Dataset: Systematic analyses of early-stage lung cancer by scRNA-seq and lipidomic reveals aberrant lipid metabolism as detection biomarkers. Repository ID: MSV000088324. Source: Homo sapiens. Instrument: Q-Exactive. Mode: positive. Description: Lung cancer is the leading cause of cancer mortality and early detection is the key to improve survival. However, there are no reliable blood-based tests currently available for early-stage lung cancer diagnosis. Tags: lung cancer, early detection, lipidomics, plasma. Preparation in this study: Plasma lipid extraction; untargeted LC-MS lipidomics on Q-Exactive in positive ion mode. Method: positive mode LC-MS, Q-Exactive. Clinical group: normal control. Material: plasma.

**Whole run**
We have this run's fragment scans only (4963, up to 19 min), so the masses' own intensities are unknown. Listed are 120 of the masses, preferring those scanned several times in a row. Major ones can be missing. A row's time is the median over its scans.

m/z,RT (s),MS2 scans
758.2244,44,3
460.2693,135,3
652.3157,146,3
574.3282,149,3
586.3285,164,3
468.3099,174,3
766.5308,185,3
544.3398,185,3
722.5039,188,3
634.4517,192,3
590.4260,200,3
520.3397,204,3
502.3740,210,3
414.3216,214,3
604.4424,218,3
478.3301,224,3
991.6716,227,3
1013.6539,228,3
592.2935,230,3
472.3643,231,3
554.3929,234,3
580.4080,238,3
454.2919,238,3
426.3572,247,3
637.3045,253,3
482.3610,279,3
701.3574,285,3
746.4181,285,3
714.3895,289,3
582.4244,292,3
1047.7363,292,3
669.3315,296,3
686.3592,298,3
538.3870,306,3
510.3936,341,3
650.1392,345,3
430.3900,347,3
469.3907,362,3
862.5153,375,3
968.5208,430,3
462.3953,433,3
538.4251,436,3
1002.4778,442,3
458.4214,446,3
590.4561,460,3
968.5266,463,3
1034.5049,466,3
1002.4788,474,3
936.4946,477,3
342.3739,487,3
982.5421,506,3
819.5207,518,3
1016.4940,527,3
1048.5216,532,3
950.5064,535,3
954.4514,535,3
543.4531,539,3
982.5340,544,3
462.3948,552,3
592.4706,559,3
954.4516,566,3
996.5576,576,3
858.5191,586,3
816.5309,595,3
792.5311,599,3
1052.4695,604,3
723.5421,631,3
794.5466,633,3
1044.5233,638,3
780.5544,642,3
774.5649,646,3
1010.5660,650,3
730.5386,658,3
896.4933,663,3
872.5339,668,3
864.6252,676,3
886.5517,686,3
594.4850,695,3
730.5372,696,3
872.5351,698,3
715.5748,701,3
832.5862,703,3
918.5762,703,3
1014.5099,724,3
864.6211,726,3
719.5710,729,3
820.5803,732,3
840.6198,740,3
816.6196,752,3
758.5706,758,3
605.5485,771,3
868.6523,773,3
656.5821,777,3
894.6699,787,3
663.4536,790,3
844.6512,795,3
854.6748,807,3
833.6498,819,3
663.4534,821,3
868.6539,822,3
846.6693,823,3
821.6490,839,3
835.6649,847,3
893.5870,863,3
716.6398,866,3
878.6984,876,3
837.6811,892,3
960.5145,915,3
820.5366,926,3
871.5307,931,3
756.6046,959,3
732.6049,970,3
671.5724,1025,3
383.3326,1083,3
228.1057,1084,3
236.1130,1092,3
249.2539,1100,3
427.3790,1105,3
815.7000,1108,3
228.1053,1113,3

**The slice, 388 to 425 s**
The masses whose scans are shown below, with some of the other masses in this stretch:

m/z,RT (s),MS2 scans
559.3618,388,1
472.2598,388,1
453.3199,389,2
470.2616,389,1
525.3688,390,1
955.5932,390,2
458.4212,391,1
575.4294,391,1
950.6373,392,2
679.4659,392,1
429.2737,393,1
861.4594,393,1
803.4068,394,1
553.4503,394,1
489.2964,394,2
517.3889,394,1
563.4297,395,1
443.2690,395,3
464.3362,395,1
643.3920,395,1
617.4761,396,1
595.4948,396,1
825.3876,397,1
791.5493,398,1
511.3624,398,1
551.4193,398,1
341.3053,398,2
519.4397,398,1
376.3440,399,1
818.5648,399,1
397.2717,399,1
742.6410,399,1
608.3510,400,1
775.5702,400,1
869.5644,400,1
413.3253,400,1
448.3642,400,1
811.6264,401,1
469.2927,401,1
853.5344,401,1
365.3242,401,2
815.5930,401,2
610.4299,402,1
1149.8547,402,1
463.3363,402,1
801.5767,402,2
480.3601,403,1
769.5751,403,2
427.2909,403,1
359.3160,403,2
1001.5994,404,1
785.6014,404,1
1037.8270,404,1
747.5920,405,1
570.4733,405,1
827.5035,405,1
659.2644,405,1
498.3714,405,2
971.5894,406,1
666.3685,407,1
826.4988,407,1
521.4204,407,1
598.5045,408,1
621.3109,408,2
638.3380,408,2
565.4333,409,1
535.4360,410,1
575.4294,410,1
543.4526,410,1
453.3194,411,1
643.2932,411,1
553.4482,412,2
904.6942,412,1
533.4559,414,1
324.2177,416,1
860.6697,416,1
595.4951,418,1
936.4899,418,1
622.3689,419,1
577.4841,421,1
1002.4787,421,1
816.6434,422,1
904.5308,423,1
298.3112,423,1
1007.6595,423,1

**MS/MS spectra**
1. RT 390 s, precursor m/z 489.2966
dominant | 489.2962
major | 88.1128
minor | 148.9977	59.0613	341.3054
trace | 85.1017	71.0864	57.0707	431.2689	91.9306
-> Likely formula C23H47O7P ([M+Na]+, ion C23H47NaO7P+).
Chance of each structure for C23H47O7P [M+Na]+: CCCCCCCCCCCCCCCCCC(=O)OCC(O)COP(=O)(OC)OC (in silico) (16%); not listed (84%)
Peaks: 57.0707 C4H9+; 71.0864 C5H11+; 85.1017 C6H13+; 148.9977 C2H7NaO4P+; 341.3054 C21H41O3+ (loss of C2H6NaO4P); 489.2962 precursor

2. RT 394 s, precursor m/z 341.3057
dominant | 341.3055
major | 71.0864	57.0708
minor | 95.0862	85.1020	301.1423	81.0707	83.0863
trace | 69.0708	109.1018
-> Probably MG 18:0, C21H42O4, as [M+H-H2O]+.
Peaks: 57.0708 C4H9+; 69.0708 C5H9+; 71.0864 C5H11+; 81.0707 C6H9+; 83.0863 C6H11+; 85.1020 C6H13+; 95.0862 C7H11+; 109.1018 C8H13+; 341.3055 precursor

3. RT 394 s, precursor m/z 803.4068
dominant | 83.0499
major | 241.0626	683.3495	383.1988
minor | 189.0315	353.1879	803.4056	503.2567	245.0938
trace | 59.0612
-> Small ions: 59.0612 C2H7N2+.

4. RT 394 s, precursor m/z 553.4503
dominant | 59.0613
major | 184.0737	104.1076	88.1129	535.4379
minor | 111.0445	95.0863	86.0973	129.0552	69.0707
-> Small ions: 104.1076 C5H14NO+, 95.0863 C7H11+, 88.1129 C5H14N+, 86.0973 C5H12N+, 69.0707 C5H9+, 59.0613 C2H7N2+.

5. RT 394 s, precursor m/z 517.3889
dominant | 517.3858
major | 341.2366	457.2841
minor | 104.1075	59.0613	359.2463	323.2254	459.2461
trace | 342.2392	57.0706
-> Small ions: 104.1075 C5H14NO+, 59.0613 C2H7N2+, 57.0706 C4H9+.

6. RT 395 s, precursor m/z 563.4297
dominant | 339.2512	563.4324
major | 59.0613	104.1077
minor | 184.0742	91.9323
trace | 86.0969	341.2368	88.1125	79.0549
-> Small ions: 104.1077 C5H14NO+, 59.0613 C2H7N2+.

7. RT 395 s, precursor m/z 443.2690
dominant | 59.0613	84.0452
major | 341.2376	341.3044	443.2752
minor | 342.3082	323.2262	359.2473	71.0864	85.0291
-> Candidate ion formulas, none certain: C21H39N4O4S+ 0.22. Small ions: 85.0291 C4H5O2+, 84.0452 C4H6NO+, 71.0864 C5H11+, 59.0613 C2H7N2+.

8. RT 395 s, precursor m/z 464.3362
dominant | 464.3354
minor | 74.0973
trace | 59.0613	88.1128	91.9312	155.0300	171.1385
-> Small ions: 88.1128 C5H14N+, 74.0973 C4H12N+, 59.0613 C2H7N2+.

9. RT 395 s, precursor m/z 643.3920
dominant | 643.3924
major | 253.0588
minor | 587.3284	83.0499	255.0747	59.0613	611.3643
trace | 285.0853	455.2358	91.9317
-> Small ions: 59.0613 C2H7N2+.

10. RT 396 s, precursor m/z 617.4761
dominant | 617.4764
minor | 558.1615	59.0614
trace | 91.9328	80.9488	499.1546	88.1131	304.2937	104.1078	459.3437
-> Ion formula probably C36H66NaO6+. A better scan would help confirm this.

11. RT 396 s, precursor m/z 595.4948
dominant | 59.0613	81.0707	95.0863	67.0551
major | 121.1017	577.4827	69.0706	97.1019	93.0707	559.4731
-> Ion formula probably C36H67O6+.
Peaks: 67.0551 C5H7+; 69.0706 C5H9+; 81.0707 C6H9+; 93.0707 C7H9+; 95.0863 C7H11+; 97.1019 C7H13+; 121.1017 C9H13+; 559.4731 C36H63O4+ (loss of 2 H2O); 577.4827 C36H65O5+ (loss of H2O)

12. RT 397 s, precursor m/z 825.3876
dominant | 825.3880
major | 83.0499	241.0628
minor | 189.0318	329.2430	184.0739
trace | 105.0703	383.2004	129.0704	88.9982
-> Small ions: 129.0704 C10H9+, 105.0703 C8H9+.

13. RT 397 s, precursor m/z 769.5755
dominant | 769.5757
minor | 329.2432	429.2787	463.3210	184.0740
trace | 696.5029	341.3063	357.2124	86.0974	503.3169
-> Small ions: 86.0974 C5H12N+.

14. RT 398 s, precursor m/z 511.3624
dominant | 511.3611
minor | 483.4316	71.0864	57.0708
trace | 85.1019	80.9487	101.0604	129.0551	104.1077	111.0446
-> Small ions: 104.1077 C5H14NO+, 85.1019 C6H13+, 71.0864 C5H11+, 57.0708 C4H9+.

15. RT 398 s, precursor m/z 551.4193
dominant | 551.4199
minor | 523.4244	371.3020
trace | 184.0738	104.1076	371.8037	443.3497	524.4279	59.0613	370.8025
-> Ion formula probably C28H60N2O6P+.
Chance of each structure for C28H59N2O6P [M+H]+: CCCCCCCCCCCCCCCCCC(=O)NCC(COP(=O)([O-])OCC[N+](C)(C)C)OCC (16%); not listed (84%)
Peaks: 59.0613 C2H7N2+; 104.1076 C5H14NO+; 523.4244 C27H60N2O5P+ (loss of CO); 551.4199 precursor

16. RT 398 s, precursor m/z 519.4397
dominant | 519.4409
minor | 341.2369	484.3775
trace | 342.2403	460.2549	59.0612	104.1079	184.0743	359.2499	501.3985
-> Small ions: 104.1079 C5H14NO+, 59.0612 C2H7N2+.

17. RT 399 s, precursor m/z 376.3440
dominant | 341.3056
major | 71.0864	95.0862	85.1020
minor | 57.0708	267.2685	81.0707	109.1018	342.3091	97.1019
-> Level 3: C21H42O4 | [M+NH4]+ | MG 18:0 or isomer. Branching and the place of the chain on the backbone are not determined.
Peaks: 71.0864 C5H11+; 81.0707 C6H9+; 85.1020 C6H13+; 95.0862 C7H11+; 97.1019 C7H13+; 109.1018 C8H13+; 267.2685 C18H35O+; 341.3056 C21H41O3+ (loss of H2O + NH3)

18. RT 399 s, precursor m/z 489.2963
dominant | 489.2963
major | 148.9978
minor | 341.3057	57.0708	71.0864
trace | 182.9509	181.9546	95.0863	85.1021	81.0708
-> Likely formula C23H47O7P ([M+Na]+, ion C23H47NaO7P+).
Chance of each structure for C23H47O7P [M+Na]+: CCCCCCCCCCCCCCCCCC(=O)OCC(O)COP(=O)(OC)OC (in silico) (13%); CCCCCCCCCCCCCCCCCC(=O)OCC(O)COP(=O)(O)OCC (in silico) (7%); not listed (80%)
Peaks: 57.0708 C4H9+; 71.0864 C5H11+; 81.0708 C6H9+; 85.1021 C6H13+; 95.0863 C7H11+; 148.9978 C2H7NaO4P+; 341.3057 C21H41O3+ (loss of C2H6NaO4P); 489.2963 precursor

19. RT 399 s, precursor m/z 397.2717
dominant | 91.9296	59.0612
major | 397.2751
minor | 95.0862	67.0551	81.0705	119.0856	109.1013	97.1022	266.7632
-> Comes out with scan 17, and the two masses fit one molecule, C21H42O4, as [M+NH4]+ there and [M+K]+ here. So this ion is probably C21H42KO4+.

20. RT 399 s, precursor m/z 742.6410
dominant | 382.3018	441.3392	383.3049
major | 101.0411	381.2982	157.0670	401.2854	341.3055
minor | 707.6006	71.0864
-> Small ions: 71.0864 C5H11+.

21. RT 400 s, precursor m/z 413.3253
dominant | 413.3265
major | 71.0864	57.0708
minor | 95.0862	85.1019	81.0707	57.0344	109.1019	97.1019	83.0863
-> Ion formula C24H45O5+; adduct and structure open.
Peaks: 57.0344 C3H5O+; 57.0708 C4H9+; 71.0864 C5H11+; 81.0707 C6H9+; 83.0863 C6H11+; 85.1019 C6H13+; 95.0862 C7H11+; 97.1019 C7H13+; 109.1019 C8H13+; 413.3265 precursor

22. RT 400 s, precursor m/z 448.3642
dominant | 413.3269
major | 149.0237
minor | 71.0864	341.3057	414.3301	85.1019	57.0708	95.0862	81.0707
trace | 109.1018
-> Ion formula probably C24H50NO6+.
Peaks: 57.0708 C4H9+; 71.0864 C5H11+; 81.0707 C6H9+; 85.1019 C6H13+; 95.0862 C7H11+; 109.1018 C8H13+; 341.3057 C21H41O3+ (loss of C3H9NO3); 413.3269 C24H45O5+ (loss of H2O + NH3)

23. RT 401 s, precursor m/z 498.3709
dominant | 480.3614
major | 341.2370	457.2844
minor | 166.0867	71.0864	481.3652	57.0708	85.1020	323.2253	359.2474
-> Losses from the precursor: H2O to 480.3614. Small ions: 85.1020 C6H13+, 71.0864 C5H11+, 57.0708 C4H9+.

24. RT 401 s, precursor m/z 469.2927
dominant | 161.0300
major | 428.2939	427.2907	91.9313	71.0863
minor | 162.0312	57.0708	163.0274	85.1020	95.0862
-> Ion formula C24H46KO6+; adduct and structure open. Another ion of the same compound would help confirm this.

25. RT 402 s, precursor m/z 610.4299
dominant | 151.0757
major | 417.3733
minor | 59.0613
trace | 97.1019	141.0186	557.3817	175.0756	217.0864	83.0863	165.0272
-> Likely formula C34H56O8 ([M+NH4]+, ion C34H60NO8+).
Chance of each structure for C34H56O8 [M+NH4]+: Cc1c(OC2OC(C(=O)O)C(O)C(O)C2O)cc2c(c1C)OC(C)(CCCC(C)CCCC(C)CCCC(C)C)CC2 (in silico) (11%); not listed (89%)
Peaks: 83.0863 C6H11+; 97.1019 C7H13+; 141.0186 C6H5O4+; 151.0757 C9H11O2+; 175.0756 C11H11O2+; 217.0864 C13H13O3+; 417.3733 C28H49O2+ (loss of C6H11NO6)

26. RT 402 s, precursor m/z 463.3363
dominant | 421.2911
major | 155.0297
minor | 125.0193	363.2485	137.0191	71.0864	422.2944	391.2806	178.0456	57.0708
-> Losses from the precursor: C3H6 to 421.2911. Small ions: 71.0864 C5H11+, 57.0708 C4H9+.

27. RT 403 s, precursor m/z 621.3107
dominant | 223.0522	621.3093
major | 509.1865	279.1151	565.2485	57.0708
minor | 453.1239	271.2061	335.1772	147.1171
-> Ion formula C33H51O7P2+; adduct and structure open.
Peaks: 57.0708 C4H9+; 147.1171 C11H15+; 271.2061 C19H27O+; 453.1239 C21H27O7P2+ (loss of C12H24); 509.1865 C25H35O7P2+ (loss of C8H16); 565.2485 C29H43O7P2+ (loss of C4H8); 621.3093 precursor

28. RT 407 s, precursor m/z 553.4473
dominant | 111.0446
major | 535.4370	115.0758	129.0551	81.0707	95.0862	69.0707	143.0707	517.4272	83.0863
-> The ion is best explained as C33H61O6+.
Peaks: 69.0707 C5H9+; 81.0707 C6H9+; 83.0863 C6H11+; 95.0862 C7H11+; 111.0446 C6H7O2+; 115.0758 C6H11O2+; 129.0551 C6H9O3+; 143.0707 C7H11O3+; 517.4272 C33H57O4+ (loss of 2 H2O); 535.4370 C33H59O5+ (loss of H2O)

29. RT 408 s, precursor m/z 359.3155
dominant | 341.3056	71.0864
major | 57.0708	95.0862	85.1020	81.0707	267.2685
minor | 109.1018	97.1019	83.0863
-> Elutes with scan 17, and the two masses fit one molecule, C21H42O4, as [M+NH4]+ there and [M+H]+ here. Lipid MG 18:0 (C21H42O4, [M+H]+), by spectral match. Branching and the place of the chain on the backbone are not determined.
Peaks: 57.0708 C4H9+; 71.0864 C5H11+; 81.0707 C6H9+; 83.0863 C6H11+; 85.1020 C6H13+; 95.0862 C7H11+; 97.1019 C7H13+; 109.1018 C8H13+; 267.2685 C18H35O+ (loss of C3H8O3); 341.3056 C21H41O3+ (loss of H2O)

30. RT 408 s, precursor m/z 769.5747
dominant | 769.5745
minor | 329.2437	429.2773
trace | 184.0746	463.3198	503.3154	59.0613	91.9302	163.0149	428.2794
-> Small ions: 59.0613 C2H7N2+.

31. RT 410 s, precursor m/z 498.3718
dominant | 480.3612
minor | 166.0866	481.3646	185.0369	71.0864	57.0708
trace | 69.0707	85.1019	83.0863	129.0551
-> Candidate ion formulas, none certain: C30H48N3O3+ 0.16. Losses from the precursor: H2O to 480.3612. Small ions: 85.1019 C6H13+, 83.0863 C6H11+, 71.0864 C5H11+, 69.0707 C5H9+, 57.0708 C4H9+.

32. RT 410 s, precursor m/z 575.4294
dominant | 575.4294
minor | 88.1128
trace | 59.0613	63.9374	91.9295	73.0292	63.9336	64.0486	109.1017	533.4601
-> Small ions: 88.1128 C5H14N+, 73.0292 C3H5O2+, 59.0613 C2H7N2+.

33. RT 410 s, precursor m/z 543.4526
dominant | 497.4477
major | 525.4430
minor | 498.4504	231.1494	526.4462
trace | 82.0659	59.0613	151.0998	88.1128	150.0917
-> Formula only (level 4): C34H58N2O3, [M+H]+.
Peaks: 59.0613 C2H7N2+; 82.0659 C5H8N+; 88.1128 C5H14N+; 150.0917 C9H12NO+; 231.1494 C14H19N2O+; 497.4477 C33H57N2O+ (loss of CH2O2); 525.4430 C34H57N2O2+ (loss of H2O)

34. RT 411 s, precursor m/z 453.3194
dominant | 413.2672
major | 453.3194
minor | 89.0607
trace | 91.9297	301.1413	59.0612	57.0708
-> Ion formula probably C24H46NaO6+. A better scan would help confirm this. Much of the strong signal is not assigned to this ion.

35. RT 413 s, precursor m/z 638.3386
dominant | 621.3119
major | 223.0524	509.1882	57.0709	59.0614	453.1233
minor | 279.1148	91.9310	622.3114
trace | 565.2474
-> Tentatively CC(C)(C)c1ccc(OP2OCC3(CO2)COP(=O)(Oc2ccc(C(C)(C)C)cc2C(C)(C)C)OC3)c(C(C)(C)C)c1 (C33H50O7P2, [M+NH4]+). A better scan would help confirm this.
Chance of each structure for C33H50O7P2 [M+NH4]+: CC(C)(C)c1ccc(OP2OCC3(CO2)COP(=O)(Oc2ccc(C(C)(C)C)cc2C(C)(C)C)OC3)c(C(C)(C)C)c1 (50%); not listed (50%)
Peaks: 57.0709 C4H9+; 453.1233 C21H27O7P2+ (loss of C12H27N); 509.1882 C25H35O7P2+ (loss of C8H19N); 565.2474 C29H43O7P2+ (loss of C4H11N); 621.3119 C33H51O7P2+ (loss of NH3); 622.3114 C32H50NO7P2+ (loss of CH4)

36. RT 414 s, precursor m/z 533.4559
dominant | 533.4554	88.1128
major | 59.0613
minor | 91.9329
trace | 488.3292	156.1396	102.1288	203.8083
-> Ion formula C32H62NaO4+; adduct and structure open. Another ion of the same compound would help confirm this. Much of the strong signal is not assigned to this ion.

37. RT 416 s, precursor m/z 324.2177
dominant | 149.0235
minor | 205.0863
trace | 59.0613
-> Likely formula C18H26O4 ([M+NH4]+, ion C18H30NO4+).
Chance of each structure for C18H26O4 [M+NH4]+: Dipentyl phthalate, CCCCCOC(=O)c1ccccc1C(=O)OCCCCC (24%); 1-O-butyl 2-O-hexyl benzene-1,2-dicarboxylate, CCCCCCOC(=O)c1ccccc1C(=O)OCCCC (6%); CCCCOC(=O)c1ccccc1C(=O)OCC(CC)CC (3%); not listed (67%)
Peaks: 149.0235 C8H5O3+

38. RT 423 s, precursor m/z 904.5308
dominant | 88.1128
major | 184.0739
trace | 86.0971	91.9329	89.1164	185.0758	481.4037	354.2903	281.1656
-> Small ions: 88.1128 C5H14N+, 86.0971 C5H12N+.

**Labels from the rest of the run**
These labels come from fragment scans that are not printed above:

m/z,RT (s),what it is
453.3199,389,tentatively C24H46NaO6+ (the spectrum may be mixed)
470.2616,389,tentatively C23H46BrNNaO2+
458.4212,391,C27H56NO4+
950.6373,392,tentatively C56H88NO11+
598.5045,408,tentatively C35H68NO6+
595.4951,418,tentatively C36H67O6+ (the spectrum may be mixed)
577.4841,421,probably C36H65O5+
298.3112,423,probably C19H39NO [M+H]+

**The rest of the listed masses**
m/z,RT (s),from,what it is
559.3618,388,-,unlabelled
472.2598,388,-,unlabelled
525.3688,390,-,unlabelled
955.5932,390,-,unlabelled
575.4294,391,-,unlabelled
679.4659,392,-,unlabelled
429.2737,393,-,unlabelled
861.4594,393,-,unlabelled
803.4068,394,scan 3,unlabelled
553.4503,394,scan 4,unlabelled
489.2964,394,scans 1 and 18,probably C23H47O7P [M+Na]+
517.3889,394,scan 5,unlabelled
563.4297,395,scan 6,unlabelled
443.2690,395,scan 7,unlabelled
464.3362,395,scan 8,unlabelled
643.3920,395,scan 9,unlabelled
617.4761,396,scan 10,tentatively C36H66NaO6+
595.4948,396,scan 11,tentatively C36H67O6+
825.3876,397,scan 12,unlabelled
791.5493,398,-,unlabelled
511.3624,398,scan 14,unlabelled
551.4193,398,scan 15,tentatively C28H60N2O6P+
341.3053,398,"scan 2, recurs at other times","likely MG 18:0, C21H42O4 [M+H-H2O]+ (perhaps background, or a peak's tail)"
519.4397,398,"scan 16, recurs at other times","unlabelled (perhaps background, or a peak's tail)"
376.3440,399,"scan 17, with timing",probably [M+NH4]+ of the molecule that gives 359.3160 (putatively MG 18:0)
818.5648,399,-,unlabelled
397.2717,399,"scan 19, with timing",probably [M+K]+ of the molecule that gives 359.3160 (putatively MG 18:0)
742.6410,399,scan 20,unlabelled
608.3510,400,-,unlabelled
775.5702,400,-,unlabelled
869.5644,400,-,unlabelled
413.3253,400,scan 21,C24H45O5+
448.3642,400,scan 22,tentatively C24H50NO6+
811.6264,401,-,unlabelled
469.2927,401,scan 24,probably C24H46KO6+
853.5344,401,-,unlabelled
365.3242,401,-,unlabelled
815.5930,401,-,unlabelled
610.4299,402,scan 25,probably C34H56O8 [M+NH4]+
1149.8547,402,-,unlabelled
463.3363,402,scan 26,unlabelled
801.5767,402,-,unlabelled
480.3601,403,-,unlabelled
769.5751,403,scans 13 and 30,unlabelled
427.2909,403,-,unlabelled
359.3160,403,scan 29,"putatively MG 18:0, C21H42O4 [M+H]+"
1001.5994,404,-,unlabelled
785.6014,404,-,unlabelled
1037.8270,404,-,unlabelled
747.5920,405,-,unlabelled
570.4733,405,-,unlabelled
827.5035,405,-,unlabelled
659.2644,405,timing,"probably [M+K]+ of the molecule that gives 638.3380 (C33H50O7P2), usually a lab contaminant"
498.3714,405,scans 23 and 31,unlabelled
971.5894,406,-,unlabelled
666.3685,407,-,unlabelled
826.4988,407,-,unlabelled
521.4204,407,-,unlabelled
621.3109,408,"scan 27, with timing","probably [M+H]+ of the molecule that gives 638.3380 (C33H50O7P2), usually a lab contaminant"
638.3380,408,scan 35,"tentatively CC(C)(C)c1ccc(OP2OCC3(CO2)COP(=O)(Oc2ccc(C(C)(C)C)cc2C(C)(C)C)OC3)c(C(C)(C)C)c1, C33H50O7P2 [M+NH4]+, usually a lab contaminant"
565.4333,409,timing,probably [M+Na]+ of the molecule that gives 543.4526 (C34H58N2O3)
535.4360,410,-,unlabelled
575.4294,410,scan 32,unlabelled
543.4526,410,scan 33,probably C34H58N2O3 [M+H]+
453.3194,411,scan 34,tentatively C24H46NaO6+ (the spectrum may be mixed)
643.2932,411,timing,"probably [M+Na]+ of the molecule that gives 638.3380 (C33H50O7P2), usually a lab contaminant"
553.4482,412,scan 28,C33H61O6+
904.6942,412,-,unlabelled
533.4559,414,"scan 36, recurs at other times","probably C32H62NaO4+ (the spectrum may be mixed) (perhaps background, or a peak's tail)"
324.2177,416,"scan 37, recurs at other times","probably C18H26O4 [M+NH4]+ (perhaps background, or a peak's tail)"
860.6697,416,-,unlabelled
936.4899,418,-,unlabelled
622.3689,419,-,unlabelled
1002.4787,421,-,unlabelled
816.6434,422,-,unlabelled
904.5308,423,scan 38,unlabelled
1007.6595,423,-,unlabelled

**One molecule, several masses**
- At 403 s, 3 masses probably come from one molecule, putatively MG 18:0 (C21H42O4): 359.3160 [M+H]+, 376.3440 [M+NH4]+ and 397.2717 [M+K]+.
- At 408 s, 4 masses probably come from one molecule, tentatively CC(C)(C)c1ccc(OP2OCC3(CO2)COP(=O)(Oc2ccc(C(C)(C)C)cc2C(C)(C)C)OC3)c(C(C)(C)C)c1 (C33H50O7P2), usually a lab contaminant: 638.3380 [M+NH4]+, 621.3109 [M+H]+, 643.2932 [M+Na]+ and 659.2644 [M+K]+.
- At 410 s, 2 masses probably come from one molecule, C34H58N2O3: 543.4526 [M+H]+ and 565.4333 [M+Na]+.